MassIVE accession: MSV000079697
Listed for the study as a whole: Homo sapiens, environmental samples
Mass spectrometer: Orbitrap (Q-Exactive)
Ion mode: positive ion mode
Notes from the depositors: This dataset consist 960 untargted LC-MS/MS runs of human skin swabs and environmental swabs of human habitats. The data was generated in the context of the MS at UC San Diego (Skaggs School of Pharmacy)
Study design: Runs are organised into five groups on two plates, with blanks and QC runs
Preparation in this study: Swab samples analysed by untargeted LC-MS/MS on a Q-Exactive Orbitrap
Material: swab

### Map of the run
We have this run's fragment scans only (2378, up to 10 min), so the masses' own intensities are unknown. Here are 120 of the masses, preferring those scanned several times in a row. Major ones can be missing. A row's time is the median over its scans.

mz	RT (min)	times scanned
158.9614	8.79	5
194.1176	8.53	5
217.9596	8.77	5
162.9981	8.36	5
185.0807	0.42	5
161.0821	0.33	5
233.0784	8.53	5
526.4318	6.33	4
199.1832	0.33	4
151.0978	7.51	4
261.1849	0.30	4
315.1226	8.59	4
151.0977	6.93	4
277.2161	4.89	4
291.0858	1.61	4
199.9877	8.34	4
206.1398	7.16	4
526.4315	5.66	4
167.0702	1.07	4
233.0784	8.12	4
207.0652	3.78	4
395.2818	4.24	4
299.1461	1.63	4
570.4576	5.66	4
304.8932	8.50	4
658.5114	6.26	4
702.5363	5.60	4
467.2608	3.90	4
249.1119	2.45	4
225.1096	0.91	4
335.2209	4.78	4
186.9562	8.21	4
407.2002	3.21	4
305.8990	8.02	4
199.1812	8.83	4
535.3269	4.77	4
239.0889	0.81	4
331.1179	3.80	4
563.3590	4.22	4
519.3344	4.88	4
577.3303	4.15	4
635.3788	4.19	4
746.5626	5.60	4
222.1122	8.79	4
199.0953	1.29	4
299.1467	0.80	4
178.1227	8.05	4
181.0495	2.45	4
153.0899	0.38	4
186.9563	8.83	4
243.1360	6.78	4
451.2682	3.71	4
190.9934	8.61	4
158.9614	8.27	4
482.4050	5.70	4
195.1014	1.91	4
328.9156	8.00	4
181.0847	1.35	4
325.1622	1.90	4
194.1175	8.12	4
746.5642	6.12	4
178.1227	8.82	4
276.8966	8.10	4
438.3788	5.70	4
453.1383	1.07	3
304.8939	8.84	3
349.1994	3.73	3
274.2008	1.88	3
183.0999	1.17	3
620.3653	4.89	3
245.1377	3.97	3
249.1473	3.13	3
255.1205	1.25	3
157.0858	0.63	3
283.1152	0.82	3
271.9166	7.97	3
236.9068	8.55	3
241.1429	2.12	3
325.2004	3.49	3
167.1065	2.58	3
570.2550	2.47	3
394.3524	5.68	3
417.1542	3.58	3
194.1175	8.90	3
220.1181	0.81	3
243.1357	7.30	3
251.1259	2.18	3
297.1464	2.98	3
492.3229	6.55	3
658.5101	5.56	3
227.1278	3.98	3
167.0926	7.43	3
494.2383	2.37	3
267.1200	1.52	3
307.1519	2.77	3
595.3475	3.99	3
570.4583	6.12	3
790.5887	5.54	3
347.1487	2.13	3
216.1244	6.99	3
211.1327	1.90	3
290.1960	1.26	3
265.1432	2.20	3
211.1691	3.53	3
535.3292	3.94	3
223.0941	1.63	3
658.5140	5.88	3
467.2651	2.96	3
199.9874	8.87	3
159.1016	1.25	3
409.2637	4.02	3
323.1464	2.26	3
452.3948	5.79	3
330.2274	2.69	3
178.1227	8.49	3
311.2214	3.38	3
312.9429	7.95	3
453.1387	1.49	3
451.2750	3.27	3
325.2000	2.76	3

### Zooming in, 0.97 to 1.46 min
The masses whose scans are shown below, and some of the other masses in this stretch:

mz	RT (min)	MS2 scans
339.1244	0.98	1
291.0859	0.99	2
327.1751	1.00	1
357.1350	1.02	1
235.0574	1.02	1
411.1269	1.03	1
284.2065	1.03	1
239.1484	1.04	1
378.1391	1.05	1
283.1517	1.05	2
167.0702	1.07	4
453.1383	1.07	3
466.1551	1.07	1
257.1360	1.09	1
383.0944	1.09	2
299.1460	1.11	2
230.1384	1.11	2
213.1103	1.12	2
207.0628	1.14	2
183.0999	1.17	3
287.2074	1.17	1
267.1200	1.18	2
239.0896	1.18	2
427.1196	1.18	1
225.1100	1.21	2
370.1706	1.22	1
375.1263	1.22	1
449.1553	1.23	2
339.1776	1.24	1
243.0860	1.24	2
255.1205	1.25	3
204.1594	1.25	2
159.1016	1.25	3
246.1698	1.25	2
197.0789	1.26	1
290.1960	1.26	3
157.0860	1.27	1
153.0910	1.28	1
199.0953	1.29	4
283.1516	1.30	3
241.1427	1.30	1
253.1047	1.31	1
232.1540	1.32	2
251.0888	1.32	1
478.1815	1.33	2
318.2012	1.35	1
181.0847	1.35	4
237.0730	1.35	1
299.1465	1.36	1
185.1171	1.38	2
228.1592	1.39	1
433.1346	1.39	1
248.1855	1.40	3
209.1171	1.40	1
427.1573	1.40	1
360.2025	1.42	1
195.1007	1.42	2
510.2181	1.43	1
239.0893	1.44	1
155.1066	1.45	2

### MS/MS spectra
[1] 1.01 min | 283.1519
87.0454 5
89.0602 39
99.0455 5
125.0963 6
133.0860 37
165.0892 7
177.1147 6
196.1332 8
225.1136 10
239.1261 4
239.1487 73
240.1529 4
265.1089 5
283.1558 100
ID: Low-mass fragments fit 89.0602 C4H9O2+. Commonly read as 89.0602 (polyethylene glycol unit), though other structures fit.

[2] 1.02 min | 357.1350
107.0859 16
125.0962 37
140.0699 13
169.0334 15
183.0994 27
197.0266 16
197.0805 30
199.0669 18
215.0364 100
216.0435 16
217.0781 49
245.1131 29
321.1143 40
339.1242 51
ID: Probably not a sample metabolite as such: calcium adduct ion, CaC17H26O4Na+.

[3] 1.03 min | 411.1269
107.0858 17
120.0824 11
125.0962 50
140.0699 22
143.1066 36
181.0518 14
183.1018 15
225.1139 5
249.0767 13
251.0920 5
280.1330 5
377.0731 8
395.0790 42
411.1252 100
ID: Low-mass fragments fit 107.0858 C8H11+.

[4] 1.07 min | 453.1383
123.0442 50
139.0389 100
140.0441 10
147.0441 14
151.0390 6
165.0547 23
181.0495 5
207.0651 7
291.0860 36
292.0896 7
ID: Tentatively Catechin 7-O-glucopyranoside, OCC1OC(Oc2cc(O)c3c(c2)OC(c2ccc(O)c(O)c2)C(O)C3)C(O)C(O)C1O or a related isomer (C21H24O11, [M+H]+).
Fragment ions: 291.0860 C15H15O6+; 207.0651 C11H11O4+; 181.0495 C9H9O4+; 165.0547 C9H9O3+; 151.0390 C8H7O3+; 147.0441 C9H7O2+; 139.0389 C7H7O3+; 123.0442 C7H7O2+

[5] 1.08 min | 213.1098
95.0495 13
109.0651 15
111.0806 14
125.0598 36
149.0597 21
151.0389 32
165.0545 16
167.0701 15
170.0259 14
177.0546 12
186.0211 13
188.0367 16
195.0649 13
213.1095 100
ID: Best ion formula, uncertain: C9H18NaO4+. The call may need more than this one scan.

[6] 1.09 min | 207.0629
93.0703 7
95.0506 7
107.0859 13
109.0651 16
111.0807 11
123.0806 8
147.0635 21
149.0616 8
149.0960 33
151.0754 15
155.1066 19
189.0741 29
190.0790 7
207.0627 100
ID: Best ion formula, uncertain: C9H12NaO4+. Another ion of the same compound would help confirm this.

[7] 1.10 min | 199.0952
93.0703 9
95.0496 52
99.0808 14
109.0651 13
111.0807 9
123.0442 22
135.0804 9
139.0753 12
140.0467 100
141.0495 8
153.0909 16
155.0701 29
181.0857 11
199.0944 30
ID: Best ion formula, uncertain: C10H15O4+. This scan alone may not settle the call.
Fragment ions: 199.0944 precursor; 181.0857 C10H13O3+ (loss of H2O); 155.0701 C8H11O3+ (loss of C2H4O); 140.0467 C7H8O3+•; 139.0753 C8H11O2+ (loss of C2H4O2); 123.0442 C7H7O2+ (loss of C3H8O2); 111.0807 C7H11O+ (loss of C3H4O3); 109.0651 C7H9O+ (loss of C3H6O3); 99.0808 C6H11O+; 95.0496 C6H7O+; 93.0703 C7H9+

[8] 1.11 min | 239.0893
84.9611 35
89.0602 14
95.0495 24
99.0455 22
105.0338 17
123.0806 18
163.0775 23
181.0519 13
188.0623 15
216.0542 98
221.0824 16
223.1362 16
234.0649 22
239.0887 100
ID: Best ion formula, uncertain: C10H16NaO5+. This scan alone may not settle the call. Much of the strong signal is not assigned to this ion.

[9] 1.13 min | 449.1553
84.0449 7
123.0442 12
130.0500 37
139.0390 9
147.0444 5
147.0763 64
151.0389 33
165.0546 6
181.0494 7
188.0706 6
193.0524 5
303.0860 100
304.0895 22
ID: Likely formula C21H24N2O9 ([M+H]+, ion C21H25N2O9+).
Ranked candidates for C21H24N2O9 [M+H]+: NC(=O)CCC(NCc1c(O)cc(O)c2c1OC(c1ccc(O)c(O)c1)C(O)C2)C(=O)O (in silico), p=0.15; not listed, p=0.85
Fragment ions: 303.0860 C16H15O6+; 188.0706 C11H10NO2+; 181.0494 C9H9O4+; 165.0546 C9H9O3+; 151.0389 C8H7O3+; 147.0763 C5H11N2O3+; 147.0444 C9H7O2+; 139.0390 C7H7O3+; 130.0500 C5H8NO3+; 123.0442 C7H7O2+; 84.0449 C4H6NO+

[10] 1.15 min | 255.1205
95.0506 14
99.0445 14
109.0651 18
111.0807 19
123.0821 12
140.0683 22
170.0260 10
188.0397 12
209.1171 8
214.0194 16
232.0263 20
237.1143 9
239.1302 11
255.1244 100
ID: Low-mass fragments fit 111.0807 C7H11O+, 99.0445 C5H7O2+.

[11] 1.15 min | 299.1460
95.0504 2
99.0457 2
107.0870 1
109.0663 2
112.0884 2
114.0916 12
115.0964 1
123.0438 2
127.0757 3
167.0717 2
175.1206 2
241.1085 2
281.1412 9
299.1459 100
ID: Best ion formula, uncertain: C11H19N6O4+. This scan alone may not settle the call.

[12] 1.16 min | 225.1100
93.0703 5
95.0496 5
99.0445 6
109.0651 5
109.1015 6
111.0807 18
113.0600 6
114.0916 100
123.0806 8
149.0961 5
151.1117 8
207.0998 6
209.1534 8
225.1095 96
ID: Best ion formula, uncertain: C10H18NaO4+.

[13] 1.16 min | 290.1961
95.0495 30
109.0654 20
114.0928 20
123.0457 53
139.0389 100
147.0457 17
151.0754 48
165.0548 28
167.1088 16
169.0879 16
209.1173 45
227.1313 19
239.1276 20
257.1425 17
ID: Best ion formula, uncertain: C14H28NO5+.

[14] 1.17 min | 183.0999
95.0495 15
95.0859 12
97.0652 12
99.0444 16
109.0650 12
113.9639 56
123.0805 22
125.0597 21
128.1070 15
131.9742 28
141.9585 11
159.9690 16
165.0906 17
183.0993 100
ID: Ion formula C8H16NaO3+; adduct and structure open. Possibly formed in the source.

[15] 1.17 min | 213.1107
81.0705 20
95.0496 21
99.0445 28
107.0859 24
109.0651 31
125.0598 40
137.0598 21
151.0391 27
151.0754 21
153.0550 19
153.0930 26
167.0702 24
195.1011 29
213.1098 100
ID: Precursor loses H2O to 195.1011, C2H6O to 167.0702. Low-mass fragments fit 153.0550 C8H9O3+, 125.0598 C7H9O2+, 109.0651 C7H9O+, 107.0859 C8H11+, 99.0445 C5H7O2+, 95.0496 C6H7O+, 81.0705 C6H9+.

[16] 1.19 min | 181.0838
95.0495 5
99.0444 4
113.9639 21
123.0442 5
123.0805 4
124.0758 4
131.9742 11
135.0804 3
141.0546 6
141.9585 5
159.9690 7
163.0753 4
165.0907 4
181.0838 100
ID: Ion formula C8H14NaO3+; adduct and structure open. Another ion of the same compound would help confirm this.

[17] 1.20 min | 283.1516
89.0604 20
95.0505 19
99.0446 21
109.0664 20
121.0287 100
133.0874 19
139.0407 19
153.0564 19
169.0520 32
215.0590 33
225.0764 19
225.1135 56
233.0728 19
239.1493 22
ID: Low-mass fragments fit 99.0446 C5H7O2+, 89.0604 C4H9O2+. Commonly read as 89.0604 (polyethylene glycol unit), though other structures fit.

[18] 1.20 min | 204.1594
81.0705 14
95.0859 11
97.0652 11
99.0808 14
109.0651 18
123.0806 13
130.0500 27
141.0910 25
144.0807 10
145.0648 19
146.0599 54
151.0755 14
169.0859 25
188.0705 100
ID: Best ion formula, uncertain: C10H22NO3+. Much of the strong signal is not assigned to this ion.

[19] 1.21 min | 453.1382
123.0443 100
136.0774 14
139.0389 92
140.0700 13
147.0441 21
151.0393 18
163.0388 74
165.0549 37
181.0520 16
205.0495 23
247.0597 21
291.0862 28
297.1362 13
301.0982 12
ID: Tentatively Catechin 7-O-glucopyranoside, OCC1OC(Oc2cc(O)c3c(c2)OC(c2ccc(O)c(O)c2)C(O)C3)C(O)C(O)C1O or a related isomer (C21H24O11, [M+H]+). Class: Flavonoids.
Ranked candidates for C21H24O11 [M+H]+: Catechin 7-O-glucopyranoside, OCC1OC(Oc2cc(O)c3c(c2)OC(c2ccc(O)c(O)c2)C(O)C3)C(O)C(O)C1O, p=0.09; Catechin-5-O-glucoside, OCC1OC(Oc2cc(O)cc3c2CC(O)C(c2ccc(O)c(O)c2)O3)C(O)C(O)C1O, p=0.05; not listed, p=0.86
Fragment ions: 291.0862 C15H15O6+; 247.0597 C13H11O5+; 205.0495 C11H9O4+; 165.0549 C9H9O3+; 163.0388 C9H7O3+; 151.0393 C8H7O3+; 147.0441 C9H7O2+; 139.0389 C7H7O3+; 123.0443 C7H7O2+

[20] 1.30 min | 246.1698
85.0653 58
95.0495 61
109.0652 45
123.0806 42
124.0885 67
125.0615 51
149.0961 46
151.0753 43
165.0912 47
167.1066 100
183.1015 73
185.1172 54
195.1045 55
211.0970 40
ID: Best ion formula, uncertain: C12H24NO4+.
Fragment ions: 185.1172 C10H17O3+ (loss of C2H7NO); 183.1015 C10H15O3+; 167.1066 C10H15O2+; 165.0912 C10H13O2+; 151.0753 C9H11O2+; 109.0652 C7H9O+; 95.0495 C6H7O+; 85.0653 C5H9O+

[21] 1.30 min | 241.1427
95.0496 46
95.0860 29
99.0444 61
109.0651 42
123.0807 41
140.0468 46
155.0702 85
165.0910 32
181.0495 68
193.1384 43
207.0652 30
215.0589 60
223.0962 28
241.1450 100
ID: Best ion formula, uncertain: C13H21O4+. This scan alone may not settle the call.

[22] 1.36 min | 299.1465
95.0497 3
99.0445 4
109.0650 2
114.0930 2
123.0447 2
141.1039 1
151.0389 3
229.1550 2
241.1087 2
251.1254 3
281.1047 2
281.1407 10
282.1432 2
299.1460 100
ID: Best ion formula, uncertain: C13H24NaO6+. This scan alone may not settle the call.

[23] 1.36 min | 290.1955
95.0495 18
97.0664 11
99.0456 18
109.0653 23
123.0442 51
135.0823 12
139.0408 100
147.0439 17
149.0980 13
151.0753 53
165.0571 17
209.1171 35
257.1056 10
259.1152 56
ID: Best ion formula, uncertain: C14H28NO5+.

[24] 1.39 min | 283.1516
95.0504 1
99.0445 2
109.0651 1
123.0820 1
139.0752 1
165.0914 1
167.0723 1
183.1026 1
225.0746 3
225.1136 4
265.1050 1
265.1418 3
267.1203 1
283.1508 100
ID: Best ion formula, uncertain: C13H24NaO5+.

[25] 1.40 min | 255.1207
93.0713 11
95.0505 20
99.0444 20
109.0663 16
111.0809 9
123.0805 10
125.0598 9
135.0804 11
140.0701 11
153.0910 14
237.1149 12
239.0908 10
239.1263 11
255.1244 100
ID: Low-mass fragments fit 111.0809 C7H11O+, 99.0444 C5H7O2+.

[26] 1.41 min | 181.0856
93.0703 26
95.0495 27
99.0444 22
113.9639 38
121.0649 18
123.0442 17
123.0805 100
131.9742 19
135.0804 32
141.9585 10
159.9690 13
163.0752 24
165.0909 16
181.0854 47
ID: Best ion formula, uncertain: C10H13O3+.
Fragment ions: 181.0854 precursor; 163.0752 C10H11O2+ (loss of H2O); 123.0442 C7H7O2+ (loss of C3H6O); 121.0649 C8H9O+ (loss of C2H4O2); 99.0444 C5H7O2+ (loss of C5H6O); 95.0495 C6H7O+ (loss of C4H6O2); 93.0703 C7H9+ (loss of C3H4O3)

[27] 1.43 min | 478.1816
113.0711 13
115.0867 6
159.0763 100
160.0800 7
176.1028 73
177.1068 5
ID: Low-mass fragments fit 159.0763 C6H11N2O3+, 115.0867 C5H11N2O+, 113.0711 C5H9N2O+.

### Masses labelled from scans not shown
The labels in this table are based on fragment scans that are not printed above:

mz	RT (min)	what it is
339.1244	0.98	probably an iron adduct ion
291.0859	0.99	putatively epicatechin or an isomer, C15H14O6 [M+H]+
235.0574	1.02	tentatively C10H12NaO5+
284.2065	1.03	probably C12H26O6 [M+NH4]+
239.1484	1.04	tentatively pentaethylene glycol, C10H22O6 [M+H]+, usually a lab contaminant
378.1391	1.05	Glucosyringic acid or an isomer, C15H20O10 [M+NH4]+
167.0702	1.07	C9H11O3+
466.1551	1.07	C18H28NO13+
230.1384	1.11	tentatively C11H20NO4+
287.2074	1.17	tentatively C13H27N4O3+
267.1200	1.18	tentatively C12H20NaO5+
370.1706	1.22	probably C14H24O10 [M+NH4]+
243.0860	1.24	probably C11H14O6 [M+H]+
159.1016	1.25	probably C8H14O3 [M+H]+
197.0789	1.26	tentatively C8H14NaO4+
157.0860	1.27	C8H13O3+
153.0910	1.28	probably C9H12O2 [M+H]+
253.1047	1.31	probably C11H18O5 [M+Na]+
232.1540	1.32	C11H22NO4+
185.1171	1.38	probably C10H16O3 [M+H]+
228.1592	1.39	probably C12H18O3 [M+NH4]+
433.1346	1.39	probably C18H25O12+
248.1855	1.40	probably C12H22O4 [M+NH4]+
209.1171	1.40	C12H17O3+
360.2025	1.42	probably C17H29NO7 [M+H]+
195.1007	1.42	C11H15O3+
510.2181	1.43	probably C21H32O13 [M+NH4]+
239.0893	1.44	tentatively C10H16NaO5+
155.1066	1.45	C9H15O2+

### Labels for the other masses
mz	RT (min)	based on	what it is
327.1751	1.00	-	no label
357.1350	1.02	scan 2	probably a calcium adduct ion
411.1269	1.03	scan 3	no label
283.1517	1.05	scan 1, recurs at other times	no label (perhaps background, or a peak's tail)
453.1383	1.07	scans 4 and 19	tentatively Catechin 7-O-glucopyranoside or an isomer, C21H24O11 [M+H]+
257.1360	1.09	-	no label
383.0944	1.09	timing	probably [M+Na]+ of the molecule that gives 378.1391 (Glucosyringic acid or an isomer)
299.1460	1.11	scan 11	tentatively C11H19N6O4+
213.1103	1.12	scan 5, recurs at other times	tentatively C9H18NaO4+ (perhaps background, or a peak's tail)
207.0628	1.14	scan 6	tentatively C9H12NaO4+
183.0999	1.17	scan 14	probably C8H16NaO3+
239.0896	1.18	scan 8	tentatively C10H16NaO5+ (the spectrum may be mixed)
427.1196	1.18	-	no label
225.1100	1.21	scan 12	tentatively C10H18NaO4+
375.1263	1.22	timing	probably [M+Na]+ of the molecule that gives 370.1706 (C14H24O10)
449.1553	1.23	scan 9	probably C21H24N2O9 [M+H]+
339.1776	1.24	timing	probably [2M+Na]+ of the molecule that gives 159.1016 (C8H14O3)
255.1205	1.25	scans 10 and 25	no label
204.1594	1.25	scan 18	tentatively C10H22NO3+ (the spectrum may be mixed)
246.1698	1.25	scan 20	tentatively C12H24NO4+
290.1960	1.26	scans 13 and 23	tentatively C14H28NO5+
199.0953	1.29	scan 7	tentatively C10H15O4+
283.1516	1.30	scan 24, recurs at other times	tentatively C13H24NaO5+ (perhaps background, or a peak's tail)
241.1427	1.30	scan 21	tentatively C13H21O4+
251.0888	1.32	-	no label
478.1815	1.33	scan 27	no label
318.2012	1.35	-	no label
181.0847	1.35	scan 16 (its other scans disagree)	probably C8H14NaO3+
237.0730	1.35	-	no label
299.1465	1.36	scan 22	tentatively C13H24NaO6+
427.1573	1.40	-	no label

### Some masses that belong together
- At 1.05 min, 2 masses probably come from one molecule, Glucosyringic acid or an isomer (C15H20O10): 378.1391 [M+NH4]+ and 383.0944 [M+Na]+.
- At 1.22 min, 2 masses probably come from one molecule, C14H24O10: 370.1706 [M+NH4]+ and 375.1263 [M+Na]+.
- At 1.25 min, 2 masses probably come from one molecule, C8H14O3: 159.1016 [M+H]+ and 339.1776 [2M+Na]+.